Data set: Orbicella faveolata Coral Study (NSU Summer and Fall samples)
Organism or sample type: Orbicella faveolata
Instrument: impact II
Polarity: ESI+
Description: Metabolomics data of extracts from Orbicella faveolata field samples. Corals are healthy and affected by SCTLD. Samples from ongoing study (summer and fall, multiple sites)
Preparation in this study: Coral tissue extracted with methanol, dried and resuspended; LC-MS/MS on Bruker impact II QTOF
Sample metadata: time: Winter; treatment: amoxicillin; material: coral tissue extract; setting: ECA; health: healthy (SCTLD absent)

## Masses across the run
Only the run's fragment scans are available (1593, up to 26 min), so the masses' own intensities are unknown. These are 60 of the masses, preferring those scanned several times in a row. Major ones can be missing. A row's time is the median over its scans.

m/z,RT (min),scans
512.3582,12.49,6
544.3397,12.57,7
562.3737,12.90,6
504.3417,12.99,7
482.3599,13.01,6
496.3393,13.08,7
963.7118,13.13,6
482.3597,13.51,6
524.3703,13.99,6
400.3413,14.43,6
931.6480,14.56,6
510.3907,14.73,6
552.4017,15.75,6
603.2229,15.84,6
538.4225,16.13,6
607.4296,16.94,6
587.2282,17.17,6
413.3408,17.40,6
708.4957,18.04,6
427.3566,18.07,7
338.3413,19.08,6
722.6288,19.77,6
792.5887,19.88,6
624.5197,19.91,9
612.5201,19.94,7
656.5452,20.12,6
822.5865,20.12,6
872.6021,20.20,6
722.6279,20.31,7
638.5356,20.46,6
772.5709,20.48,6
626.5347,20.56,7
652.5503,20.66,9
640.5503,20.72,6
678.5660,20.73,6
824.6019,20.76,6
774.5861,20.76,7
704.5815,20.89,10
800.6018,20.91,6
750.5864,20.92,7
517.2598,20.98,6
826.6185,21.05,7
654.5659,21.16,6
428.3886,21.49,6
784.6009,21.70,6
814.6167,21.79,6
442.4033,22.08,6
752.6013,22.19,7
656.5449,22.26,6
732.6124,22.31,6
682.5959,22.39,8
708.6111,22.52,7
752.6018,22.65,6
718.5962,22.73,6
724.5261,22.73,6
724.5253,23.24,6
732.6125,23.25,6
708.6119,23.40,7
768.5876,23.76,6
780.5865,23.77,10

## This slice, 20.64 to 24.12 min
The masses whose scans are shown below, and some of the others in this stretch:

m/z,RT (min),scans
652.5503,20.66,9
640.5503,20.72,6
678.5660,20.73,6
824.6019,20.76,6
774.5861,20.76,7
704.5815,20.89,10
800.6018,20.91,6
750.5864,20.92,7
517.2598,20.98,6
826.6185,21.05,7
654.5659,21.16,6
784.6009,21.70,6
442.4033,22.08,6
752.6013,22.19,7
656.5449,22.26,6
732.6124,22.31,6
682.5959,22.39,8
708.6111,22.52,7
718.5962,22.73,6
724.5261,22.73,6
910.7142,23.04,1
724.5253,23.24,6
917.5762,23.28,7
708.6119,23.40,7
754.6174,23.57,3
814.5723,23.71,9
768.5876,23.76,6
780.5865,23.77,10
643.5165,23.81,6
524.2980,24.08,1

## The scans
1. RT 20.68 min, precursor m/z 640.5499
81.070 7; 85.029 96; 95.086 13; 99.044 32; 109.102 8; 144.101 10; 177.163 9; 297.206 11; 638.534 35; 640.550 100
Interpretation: Level 4: C38H74NO6+.

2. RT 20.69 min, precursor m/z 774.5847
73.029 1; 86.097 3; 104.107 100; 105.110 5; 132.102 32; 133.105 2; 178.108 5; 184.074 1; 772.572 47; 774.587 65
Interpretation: Assigned ions: 178.108 C7H16NO4+, 132.102 C6H14NO2+, 104.107 C5H14NO+. Best ion formula, uncertain: C46H80NO8+.

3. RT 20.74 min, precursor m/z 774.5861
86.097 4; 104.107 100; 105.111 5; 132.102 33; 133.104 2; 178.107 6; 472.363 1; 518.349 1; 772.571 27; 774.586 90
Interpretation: Assigned product ions: 178.107 C7H16NO4+, 132.102 C6H14NO2+, 104.107 C5H14NO+. Best ion formula, uncertain: C46H80NO8+.

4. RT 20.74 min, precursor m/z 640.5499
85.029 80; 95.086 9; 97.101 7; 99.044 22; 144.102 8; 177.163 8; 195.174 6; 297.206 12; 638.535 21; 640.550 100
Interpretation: Level 4: C38H74NO6+.

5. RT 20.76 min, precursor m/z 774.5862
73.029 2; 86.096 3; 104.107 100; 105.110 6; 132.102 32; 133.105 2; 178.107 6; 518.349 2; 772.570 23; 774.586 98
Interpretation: Best ion formula, uncertain: C46H80NO8+.

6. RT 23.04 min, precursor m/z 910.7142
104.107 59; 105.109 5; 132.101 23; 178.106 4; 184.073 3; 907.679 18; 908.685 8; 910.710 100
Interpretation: Best ion formula, uncertain: C56H96NO8+.

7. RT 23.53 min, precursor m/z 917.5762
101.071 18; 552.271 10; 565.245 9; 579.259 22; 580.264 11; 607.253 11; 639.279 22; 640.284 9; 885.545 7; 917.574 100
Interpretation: Best ion formula, uncertain: C56H77N4O7+.
Chance of each structure for C56H76N4O7 [M+H]+:
- C=Cc1c(C)c2cc3nc(c4c5nc(cc6[nH]c(cc1[nH]2)c(C)c6CC)C(C)=C5C(=O)OC4(OC)C(=O)OC)C(CCC(=O)OCC=C(C)CCCC(C)CCCC(C)CCCC(C)C)C3C (50%)
- something else (50%)

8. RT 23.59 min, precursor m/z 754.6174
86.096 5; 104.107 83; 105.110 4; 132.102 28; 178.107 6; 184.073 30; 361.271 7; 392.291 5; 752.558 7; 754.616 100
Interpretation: Fragments with one fitting formula: 104.107 C5H14NO+, 86.096 C5H12N+. Formula: undetermined. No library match.

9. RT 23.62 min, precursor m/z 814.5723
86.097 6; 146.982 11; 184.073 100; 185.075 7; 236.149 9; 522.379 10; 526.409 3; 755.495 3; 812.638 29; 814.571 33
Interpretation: Best ion formula, uncertain: C46H82NNaO7P+.

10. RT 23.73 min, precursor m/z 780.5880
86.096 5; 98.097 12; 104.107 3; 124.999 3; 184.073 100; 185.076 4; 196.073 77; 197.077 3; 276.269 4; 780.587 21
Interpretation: Best ion formula, uncertain: C45H83NO7P+. Likely class: Glycerophospholipids.

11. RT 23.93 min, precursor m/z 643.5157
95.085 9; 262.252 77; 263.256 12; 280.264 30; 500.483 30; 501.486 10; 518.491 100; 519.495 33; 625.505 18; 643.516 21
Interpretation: Neutral losses: H2O to 625.505. C36H72N2O5P+; most likely C36H71N2O5P as [M+H]+. No structure assigned.
Chance of each structure for C36H71N2O5P [M+H]+:
- CCCCCCCCCC=CCCC=CC(O)C(COP(=O)(O)CCN)NC(=O)CCCCCCCCCCCCCCC (34%)
- something else (66%)

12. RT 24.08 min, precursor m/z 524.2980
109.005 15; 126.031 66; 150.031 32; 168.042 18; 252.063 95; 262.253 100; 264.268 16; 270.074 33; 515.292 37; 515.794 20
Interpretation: Tentative formulas, best first: C24H47NO9P+ 0.45. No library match.

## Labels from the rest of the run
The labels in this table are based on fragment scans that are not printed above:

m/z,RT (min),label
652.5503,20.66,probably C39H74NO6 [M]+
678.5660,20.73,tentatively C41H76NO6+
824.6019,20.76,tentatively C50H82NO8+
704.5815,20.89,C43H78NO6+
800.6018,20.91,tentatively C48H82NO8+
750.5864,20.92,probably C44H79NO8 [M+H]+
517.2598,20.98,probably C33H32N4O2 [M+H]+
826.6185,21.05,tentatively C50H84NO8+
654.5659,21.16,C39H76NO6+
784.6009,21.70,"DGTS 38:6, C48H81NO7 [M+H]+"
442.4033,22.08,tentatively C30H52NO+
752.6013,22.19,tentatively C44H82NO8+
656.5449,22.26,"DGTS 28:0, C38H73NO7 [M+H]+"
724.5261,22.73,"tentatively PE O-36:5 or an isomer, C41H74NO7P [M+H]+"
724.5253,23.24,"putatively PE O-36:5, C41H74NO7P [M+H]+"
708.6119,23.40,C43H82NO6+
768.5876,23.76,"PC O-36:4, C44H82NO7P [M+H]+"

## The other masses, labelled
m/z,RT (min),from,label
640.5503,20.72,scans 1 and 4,C38H74NO6+
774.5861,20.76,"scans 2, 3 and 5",tentatively C46H80NO8+
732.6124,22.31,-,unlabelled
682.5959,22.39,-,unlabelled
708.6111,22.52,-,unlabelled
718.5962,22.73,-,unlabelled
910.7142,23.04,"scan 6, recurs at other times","tentatively C56H96NO8+ (perhaps background, or a peak's tail)"
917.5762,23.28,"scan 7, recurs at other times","tentatively C56H77N4O7+ (perhaps background, or a peak's tail)"
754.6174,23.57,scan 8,unlabelled
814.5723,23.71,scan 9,tentatively C46H82NNaO7P+
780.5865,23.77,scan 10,tentatively C45H83NO7P+
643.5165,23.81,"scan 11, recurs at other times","probably C36H71N2O5P [M+H]+ (perhaps background, or a peak's tail)"
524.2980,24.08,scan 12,unlabelled